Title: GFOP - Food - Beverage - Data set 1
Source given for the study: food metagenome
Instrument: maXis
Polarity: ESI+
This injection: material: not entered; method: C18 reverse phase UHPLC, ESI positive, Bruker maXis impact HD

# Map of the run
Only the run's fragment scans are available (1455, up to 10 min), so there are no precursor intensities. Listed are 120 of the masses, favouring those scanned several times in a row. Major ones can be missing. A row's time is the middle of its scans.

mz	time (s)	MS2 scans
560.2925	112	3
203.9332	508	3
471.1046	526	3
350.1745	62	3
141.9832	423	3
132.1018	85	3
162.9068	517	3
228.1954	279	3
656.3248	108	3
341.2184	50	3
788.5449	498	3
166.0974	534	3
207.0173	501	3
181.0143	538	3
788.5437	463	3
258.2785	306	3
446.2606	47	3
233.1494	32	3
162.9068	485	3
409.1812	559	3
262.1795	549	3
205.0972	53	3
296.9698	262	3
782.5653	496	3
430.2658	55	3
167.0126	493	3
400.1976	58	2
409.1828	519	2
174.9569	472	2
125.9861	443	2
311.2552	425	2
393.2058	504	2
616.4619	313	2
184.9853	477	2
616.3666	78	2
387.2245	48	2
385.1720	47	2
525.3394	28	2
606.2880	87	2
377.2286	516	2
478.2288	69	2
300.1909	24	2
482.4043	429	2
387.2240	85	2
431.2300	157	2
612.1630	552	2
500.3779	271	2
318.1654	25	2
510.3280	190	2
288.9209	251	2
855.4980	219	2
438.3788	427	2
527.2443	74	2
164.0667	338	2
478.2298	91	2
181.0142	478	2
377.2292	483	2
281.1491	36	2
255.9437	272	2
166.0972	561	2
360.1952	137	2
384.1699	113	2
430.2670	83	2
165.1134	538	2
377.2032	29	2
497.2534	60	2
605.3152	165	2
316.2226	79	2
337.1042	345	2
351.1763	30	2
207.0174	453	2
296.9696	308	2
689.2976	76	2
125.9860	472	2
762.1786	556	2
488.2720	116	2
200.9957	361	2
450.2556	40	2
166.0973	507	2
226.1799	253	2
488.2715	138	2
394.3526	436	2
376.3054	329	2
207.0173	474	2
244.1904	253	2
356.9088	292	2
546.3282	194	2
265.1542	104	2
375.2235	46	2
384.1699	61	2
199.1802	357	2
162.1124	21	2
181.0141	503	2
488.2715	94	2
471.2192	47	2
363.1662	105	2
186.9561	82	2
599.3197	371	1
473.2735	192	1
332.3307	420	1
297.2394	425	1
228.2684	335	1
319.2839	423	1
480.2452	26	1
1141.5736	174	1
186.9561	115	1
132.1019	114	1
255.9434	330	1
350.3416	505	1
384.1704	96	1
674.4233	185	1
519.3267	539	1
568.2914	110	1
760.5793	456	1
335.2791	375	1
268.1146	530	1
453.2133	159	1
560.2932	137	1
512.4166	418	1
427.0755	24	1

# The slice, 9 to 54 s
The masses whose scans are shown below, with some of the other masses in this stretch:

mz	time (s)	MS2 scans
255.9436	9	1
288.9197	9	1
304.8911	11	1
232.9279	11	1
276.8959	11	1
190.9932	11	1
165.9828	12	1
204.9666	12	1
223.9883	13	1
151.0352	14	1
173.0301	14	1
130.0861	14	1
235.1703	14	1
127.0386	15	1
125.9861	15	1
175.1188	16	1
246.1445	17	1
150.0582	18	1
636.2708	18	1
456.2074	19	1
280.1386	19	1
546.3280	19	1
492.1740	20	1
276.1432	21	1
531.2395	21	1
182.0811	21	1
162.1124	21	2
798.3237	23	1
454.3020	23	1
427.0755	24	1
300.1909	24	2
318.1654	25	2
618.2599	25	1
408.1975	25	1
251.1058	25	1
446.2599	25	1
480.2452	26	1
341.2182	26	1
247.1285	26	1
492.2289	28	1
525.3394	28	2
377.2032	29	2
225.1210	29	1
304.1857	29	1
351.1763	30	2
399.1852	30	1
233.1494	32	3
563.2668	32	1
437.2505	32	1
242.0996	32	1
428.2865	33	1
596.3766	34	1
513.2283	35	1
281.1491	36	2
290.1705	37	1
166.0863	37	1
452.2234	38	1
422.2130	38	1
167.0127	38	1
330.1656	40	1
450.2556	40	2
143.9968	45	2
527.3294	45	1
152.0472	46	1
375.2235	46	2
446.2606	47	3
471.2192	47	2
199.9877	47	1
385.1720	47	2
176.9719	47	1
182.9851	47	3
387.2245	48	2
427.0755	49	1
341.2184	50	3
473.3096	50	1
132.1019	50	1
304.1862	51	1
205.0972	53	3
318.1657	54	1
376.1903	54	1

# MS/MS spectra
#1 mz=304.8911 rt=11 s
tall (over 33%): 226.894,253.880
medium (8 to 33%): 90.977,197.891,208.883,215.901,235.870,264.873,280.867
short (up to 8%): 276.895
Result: Reads as inorganic or metal-containing ion.

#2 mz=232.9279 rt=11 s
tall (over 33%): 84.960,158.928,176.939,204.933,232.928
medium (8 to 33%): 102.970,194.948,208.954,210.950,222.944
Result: Reads as inorganic or metal-containing ion.

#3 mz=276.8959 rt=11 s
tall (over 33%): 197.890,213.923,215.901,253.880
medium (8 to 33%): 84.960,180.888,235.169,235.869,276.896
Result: Reads as inorganic or metal-containing ion.

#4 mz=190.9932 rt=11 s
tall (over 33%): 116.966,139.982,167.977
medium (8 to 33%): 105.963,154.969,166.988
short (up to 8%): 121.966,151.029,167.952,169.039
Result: Reads as inorganic or metal-containing ion.

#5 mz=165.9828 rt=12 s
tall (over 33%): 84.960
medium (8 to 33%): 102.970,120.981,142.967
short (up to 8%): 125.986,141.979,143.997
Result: Reads as inorganic or metal-containing ion.

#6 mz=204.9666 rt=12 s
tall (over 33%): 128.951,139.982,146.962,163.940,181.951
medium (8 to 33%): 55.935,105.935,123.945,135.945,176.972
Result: Reads as inorganic or metal-containing ion.

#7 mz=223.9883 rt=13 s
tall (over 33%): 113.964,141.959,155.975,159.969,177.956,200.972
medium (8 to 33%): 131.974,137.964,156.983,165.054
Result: Reads as inorganic or metal-containing ion.

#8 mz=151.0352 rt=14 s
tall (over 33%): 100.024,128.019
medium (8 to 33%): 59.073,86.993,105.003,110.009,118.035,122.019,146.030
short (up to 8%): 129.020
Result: Likely magnesium adduct ion: MgC5H7N2O2+.

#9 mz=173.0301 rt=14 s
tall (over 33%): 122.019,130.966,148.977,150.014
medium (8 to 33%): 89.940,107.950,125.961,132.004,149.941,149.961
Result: Reads as inorganic or metal-containing ion.

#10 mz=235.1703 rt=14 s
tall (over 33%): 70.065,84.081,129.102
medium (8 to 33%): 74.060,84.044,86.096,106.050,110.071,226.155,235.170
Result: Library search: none. No formula scored well. Small ions: 86.096 C5H12N+, 84.081 C5H10N+, 70.065 C4H8N+.

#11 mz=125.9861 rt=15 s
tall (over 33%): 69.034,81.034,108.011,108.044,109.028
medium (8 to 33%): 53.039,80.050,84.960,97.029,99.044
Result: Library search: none. No formula scored well.

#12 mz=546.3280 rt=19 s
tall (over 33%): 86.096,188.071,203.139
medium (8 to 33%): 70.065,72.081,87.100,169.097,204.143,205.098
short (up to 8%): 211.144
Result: Likely formula C28H43N5O6 ([M+H]+, ion C28H44N5O6+).
Ranked candidates for C28H43N5O6 [M+H]+: CCC(C)C(N)C(=O)N1CCCC1C(=O)NC(C)C(=O)NC(C(=O)NC(Cc1ccccc1)C(=O)O)C(C)C, p=0.20; other, p=0.80
Peak assignments: 70.065 C4H8N+; 72.081 C4H10N+; 86.096 C5H12N+; 169.097 C8H13N2O2+; 188.071 C11H10NO2+; 203.139 C9H19N2O3+; 205.098 C11H13N2O2+; 211.144 C11H19N2O2+

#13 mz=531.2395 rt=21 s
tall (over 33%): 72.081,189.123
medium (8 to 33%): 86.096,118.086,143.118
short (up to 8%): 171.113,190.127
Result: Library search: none. Candidate ion formulas, none certain: C20H39N2O14+, score 0.86. Assuming C20H39N2O14+: assigned product ions: 189.123 C8H17N2O3+, 143.118 C7H15N2O+, 118.086 C5H12NO2+, 86.096 C5H12N+, 72.081 C4H10N+.

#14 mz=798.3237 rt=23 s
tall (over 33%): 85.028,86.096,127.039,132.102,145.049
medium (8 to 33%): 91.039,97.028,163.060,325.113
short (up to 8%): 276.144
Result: Tentative composition C30H56NO23+.
Peak assignments: 85.028 C4H5O2+; 86.096 C5H12N+; 91.039 C3H7O3+; 97.028 C5H5O2+; 127.039 C6H7O3+; 132.102 C6H14NO2+; 145.049 C6H9O4+; 163.060 C6H11O5+; 276.144 C12H22NO6+; 325.113 C12H21O10+

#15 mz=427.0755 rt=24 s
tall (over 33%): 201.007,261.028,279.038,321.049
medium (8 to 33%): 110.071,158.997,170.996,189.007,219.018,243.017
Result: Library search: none. No formula scored well. Small ions: 110.071 C5H8N3+.

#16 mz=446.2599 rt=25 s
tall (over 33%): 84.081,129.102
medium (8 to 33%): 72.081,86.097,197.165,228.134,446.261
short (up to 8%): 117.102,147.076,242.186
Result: Likely formula C19H35N5O7 ([M+H]+, ion C19H36N5O7+).
Peak assignments: 72.081 C4H10N+; 84.081 C5H10N+; 86.097 C5H12N+; 117.102 C5H13N2O+; 129.102 C6H13N2O+; 147.076 C5H11N2O3+; 197.165 C11H21N2O+; 228.134 C10H18N3O3+; 242.186 C12H24N3O2+; 446.261 precursor

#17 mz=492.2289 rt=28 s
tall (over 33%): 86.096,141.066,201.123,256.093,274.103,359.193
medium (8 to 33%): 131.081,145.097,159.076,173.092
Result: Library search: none. No formula scored well. Small ions: 173.092 C7H13N2O3+, 159.076 C6H11N2O3+, 145.097 C6H13N2O2+, 141.066 C6H9N2O2+, 131.081 C5H11N2O2+, 86.096 C5H12N+.

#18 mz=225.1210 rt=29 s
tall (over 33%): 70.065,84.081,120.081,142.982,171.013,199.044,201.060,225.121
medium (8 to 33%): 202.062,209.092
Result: Tentative composition C9H18N2NaO3+. This spectrum alone may not be enough to confirm it. Much of the strong signal is not assigned to this ion.

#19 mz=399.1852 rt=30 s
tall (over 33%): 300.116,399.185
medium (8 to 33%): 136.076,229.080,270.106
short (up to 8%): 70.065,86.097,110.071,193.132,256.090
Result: Likely formula C15H28N4O7 ([M+Na]+, ion C15H28N4NaO7+). This ion alone may not settle the call.
Peak assignments: 70.065 C4H8N+; 86.097 C5H12N+; 110.071 C5H8N3+; 136.076 C8H10NO+; 193.132 C9H18N2NaO+; 229.080 C7H14N2NaO5+ (C8H14N2O2 lost); 256.090 C8H15N3NaO5+ (C7H13NO2 lost); 270.106 C9H17N3NaO5+ (C6H11NO2 lost); 300.116 C10H19N3NaO6+ (C5H9NO lost); 399.185 precursor

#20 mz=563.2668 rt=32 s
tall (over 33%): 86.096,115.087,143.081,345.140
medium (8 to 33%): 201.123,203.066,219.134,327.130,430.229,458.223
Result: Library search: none. Candidate ion formulas, none certain: C22H39N6O11+, score 0.30. Small ions: 143.081 C6H11N2O2+, 115.087 C5H11N2O+, 86.096 C5H12N+.

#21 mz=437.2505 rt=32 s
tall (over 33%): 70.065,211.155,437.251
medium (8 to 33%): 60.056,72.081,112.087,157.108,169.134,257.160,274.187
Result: Tentatively Arg-Val-Tyr, CC(C)C(NC(=O)C(N)CCCN=C(N)N)C(=O)NC(Cc1ccc(O)cc1)C(=O)O or a related isomer (C20H32N6O5, [M+H]+). Class: Polypeptides.
Peak assignments: 70.065 C4H8N+; 72.081 C4H10N+; 112.087 C5H10N3+; 157.108 C6H13N4O+; 169.134 C9H17N2O+; 211.155 C10H19N4O+; 257.160 C11H21N4O3+ (C9H12N2O2 lost); 274.187 C11H24N5O3+ (C9H9NO2 lost); 437.251 precursor

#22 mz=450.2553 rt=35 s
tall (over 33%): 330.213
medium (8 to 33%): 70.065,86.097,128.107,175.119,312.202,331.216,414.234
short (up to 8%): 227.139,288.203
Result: Likely formula C18H35N5O8 ([M+H]+, ion C18H36N5O8+).
Peak assignments: 70.065 C4H8N+; 86.097 C5H12N+; 128.107 C7H14NO+; 175.119 C6H15N4O2+; 227.139 C11H19N2O3+; 288.203 C12H26N5O3+ (C6H10O5 lost); 330.213 C14H28N5O4+ (C4H8O4 lost); 414.234 C18H32N5O6+ (2 H2O lost)

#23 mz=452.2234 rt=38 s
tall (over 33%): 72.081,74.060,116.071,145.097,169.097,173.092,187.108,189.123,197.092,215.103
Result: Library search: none. Candidate ion formulas, none certain: C18H34N3O10+, score 0.29. Small ions: 173.092 C7H13N2O3+, 169.097 C8H13N2O2+, 145.097 C6H13N2O2+, 116.071 C5H10NO2+, 74.060 C3H8NO+, 72.081 C4H10N+.

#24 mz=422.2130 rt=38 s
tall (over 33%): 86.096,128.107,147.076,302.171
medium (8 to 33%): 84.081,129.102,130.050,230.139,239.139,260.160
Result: Likely formula C17H31N3O9 ([M+H]+, ion C17H32N3O9+). Class: Carboxylic acids and derivatives.
Ranked candidates for C17H31N3O9 [M+H]+: CC(C)CC(NC1OC(CO)C(O)C(O)C1O)C(=O)NC(CCC(N)=O)C(=O)O (in silico), p=0.12; other, p=0.88
Peak assignments: 84.081 C5H10N+; 86.096 C5H12N+; 128.107 C7H14NO+; 129.102 C6H13N2O+; 130.050 C5H8NO3+; 147.076 C5H11N2O3+; 230.139 C11H20NO4+ (C6H12N2O5 lost); 239.139 C12H19N2O3+ (C5H13NO6 lost); 260.160 C11H22N3O4+ (C6H10O5 lost); 302.171 C13H24N3O5+ (C4H8O4 lost)

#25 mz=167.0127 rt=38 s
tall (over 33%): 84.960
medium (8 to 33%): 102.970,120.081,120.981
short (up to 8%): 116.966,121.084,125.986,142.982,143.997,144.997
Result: Likely calcium adduct ion: CaC5H7N2O2+.

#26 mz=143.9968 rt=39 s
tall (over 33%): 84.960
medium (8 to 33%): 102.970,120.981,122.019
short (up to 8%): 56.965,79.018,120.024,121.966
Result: Reads as inorganic or metal-containing ion.

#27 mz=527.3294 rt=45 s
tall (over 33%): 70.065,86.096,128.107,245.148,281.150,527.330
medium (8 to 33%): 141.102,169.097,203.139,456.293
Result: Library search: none. No formula scored well. Small ions: 169.097 C8H13N2O2+, 128.107 C7H14NO+, 86.096 C5H12N+, 70.065 C4H8N+.

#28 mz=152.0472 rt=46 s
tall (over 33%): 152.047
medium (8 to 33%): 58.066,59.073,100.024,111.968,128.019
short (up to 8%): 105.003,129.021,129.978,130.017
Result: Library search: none. No formula scored well. Small ions: 58.066 C3H8N+.

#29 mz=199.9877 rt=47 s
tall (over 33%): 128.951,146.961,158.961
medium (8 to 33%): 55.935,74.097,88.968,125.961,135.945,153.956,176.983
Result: Reads as inorganic or metal-containing ion.

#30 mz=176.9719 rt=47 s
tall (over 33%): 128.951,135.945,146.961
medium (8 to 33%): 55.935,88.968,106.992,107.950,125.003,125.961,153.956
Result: Reads as inorganic or metal-containing ion.

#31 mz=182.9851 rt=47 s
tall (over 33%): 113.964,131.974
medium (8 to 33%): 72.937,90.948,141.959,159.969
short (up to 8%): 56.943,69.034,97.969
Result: Reads as inorganic or metal-containing ion.

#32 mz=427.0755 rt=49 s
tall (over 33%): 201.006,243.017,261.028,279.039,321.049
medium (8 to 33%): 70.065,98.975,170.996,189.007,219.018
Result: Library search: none. No formula scored well. Small ions: 70.065 C4H8N+.

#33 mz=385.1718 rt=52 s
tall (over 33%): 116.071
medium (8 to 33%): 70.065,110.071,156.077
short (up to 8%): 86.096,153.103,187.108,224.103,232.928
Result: Tentative composition C16H26N5O4S+. What was isolated is the M+1 isotope of that ion.

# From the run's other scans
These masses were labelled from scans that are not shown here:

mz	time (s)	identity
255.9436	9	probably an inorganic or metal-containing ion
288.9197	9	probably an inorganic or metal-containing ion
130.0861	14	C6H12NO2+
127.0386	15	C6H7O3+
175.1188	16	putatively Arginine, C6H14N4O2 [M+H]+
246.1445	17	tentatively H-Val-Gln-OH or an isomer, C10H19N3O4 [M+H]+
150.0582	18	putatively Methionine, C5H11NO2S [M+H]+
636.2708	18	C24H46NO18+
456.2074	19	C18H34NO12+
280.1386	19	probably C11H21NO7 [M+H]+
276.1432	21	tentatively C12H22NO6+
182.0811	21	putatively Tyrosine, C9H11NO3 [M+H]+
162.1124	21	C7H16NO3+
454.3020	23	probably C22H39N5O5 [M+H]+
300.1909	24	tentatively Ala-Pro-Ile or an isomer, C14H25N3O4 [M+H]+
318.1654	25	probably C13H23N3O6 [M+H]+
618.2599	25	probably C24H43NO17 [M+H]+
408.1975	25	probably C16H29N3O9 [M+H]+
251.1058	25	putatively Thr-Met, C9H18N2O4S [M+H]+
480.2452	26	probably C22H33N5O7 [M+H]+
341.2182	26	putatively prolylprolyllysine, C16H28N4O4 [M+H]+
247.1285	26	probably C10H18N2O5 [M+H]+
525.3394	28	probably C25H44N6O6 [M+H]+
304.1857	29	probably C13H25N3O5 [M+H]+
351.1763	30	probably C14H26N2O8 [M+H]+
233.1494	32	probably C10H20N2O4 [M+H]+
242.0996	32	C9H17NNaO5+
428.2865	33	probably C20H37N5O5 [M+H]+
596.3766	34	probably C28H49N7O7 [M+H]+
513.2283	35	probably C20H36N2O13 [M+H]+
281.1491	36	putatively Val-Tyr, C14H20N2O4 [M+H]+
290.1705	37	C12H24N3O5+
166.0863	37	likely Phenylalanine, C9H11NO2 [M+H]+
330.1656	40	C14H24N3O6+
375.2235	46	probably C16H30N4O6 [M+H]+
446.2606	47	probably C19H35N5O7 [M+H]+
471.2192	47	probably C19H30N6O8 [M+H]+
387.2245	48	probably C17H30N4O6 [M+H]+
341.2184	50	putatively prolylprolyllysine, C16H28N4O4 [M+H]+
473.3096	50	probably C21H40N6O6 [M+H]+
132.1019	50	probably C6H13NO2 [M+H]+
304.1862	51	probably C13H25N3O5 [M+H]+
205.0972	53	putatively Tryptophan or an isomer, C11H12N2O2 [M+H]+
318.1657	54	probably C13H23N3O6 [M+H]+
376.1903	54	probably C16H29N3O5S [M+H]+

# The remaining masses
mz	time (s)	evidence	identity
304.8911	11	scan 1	probably an inorganic or metal-containing ion
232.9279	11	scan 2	probably an inorganic or metal-containing ion
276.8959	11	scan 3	probably an inorganic or metal-containing ion
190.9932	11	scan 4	probably an inorganic or metal-containing ion
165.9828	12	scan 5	probably an inorganic or metal-containing ion
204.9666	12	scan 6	probably an inorganic or metal-containing ion
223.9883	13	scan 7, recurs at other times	probably an inorganic or metal-containing ion (perhaps background, or a peak's tail)
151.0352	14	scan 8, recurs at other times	probably a magnesium adduct ion (perhaps background, or a peak's tail)
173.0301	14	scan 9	probably an inorganic or metal-containing ion
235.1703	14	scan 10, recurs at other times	not assigned (perhaps background, or a peak's tail)
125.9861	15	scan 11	not assigned
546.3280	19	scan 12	probably C28H43N5O6 [M+H]+
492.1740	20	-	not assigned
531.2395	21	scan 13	not assigned
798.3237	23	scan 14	tentatively C30H56NO23+
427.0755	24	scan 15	not assigned
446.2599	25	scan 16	probably C19H35N5O7 [M+H]+
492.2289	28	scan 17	not assigned
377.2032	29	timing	probably [M+H]+ of the molecule that gives 399.1852 (C15H28N4O7)
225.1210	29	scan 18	tentatively C9H18N2NaO3+ (the spectrum may be mixed)
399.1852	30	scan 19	probably C15H28N4O7 [M+Na]+
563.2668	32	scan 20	not assigned
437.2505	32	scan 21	tentatively Arg-Val-Tyr or an isomer, C20H32N6O5 [M+H]+
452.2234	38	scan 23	not assigned
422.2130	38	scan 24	probably C17H31N3O9 [M+H]+
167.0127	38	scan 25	probably a calcium adduct ion
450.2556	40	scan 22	probably C18H35N5O8 [M+H]+
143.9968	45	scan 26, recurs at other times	probably an inorganic or metal-containing ion (perhaps background, or a peak's tail)
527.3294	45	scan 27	not assigned
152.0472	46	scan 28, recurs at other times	not assigned (perhaps background, or a peak's tail)
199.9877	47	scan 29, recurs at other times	probably an inorganic or metal-containing ion (perhaps background, or a peak's tail)
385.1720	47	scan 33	perhaps an isotope peak of C16H26N5O4S+
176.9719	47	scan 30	probably an inorganic or metal-containing ion
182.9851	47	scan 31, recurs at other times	probably an inorganic or metal-containing ion (perhaps background, or a peak's tail)
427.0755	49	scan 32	not assigned

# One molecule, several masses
- At 30 s, 2 masses probably come from one molecule, C15H28N4O7: 399.1852 [M+Na]+ and 377.2032 [M+H]+.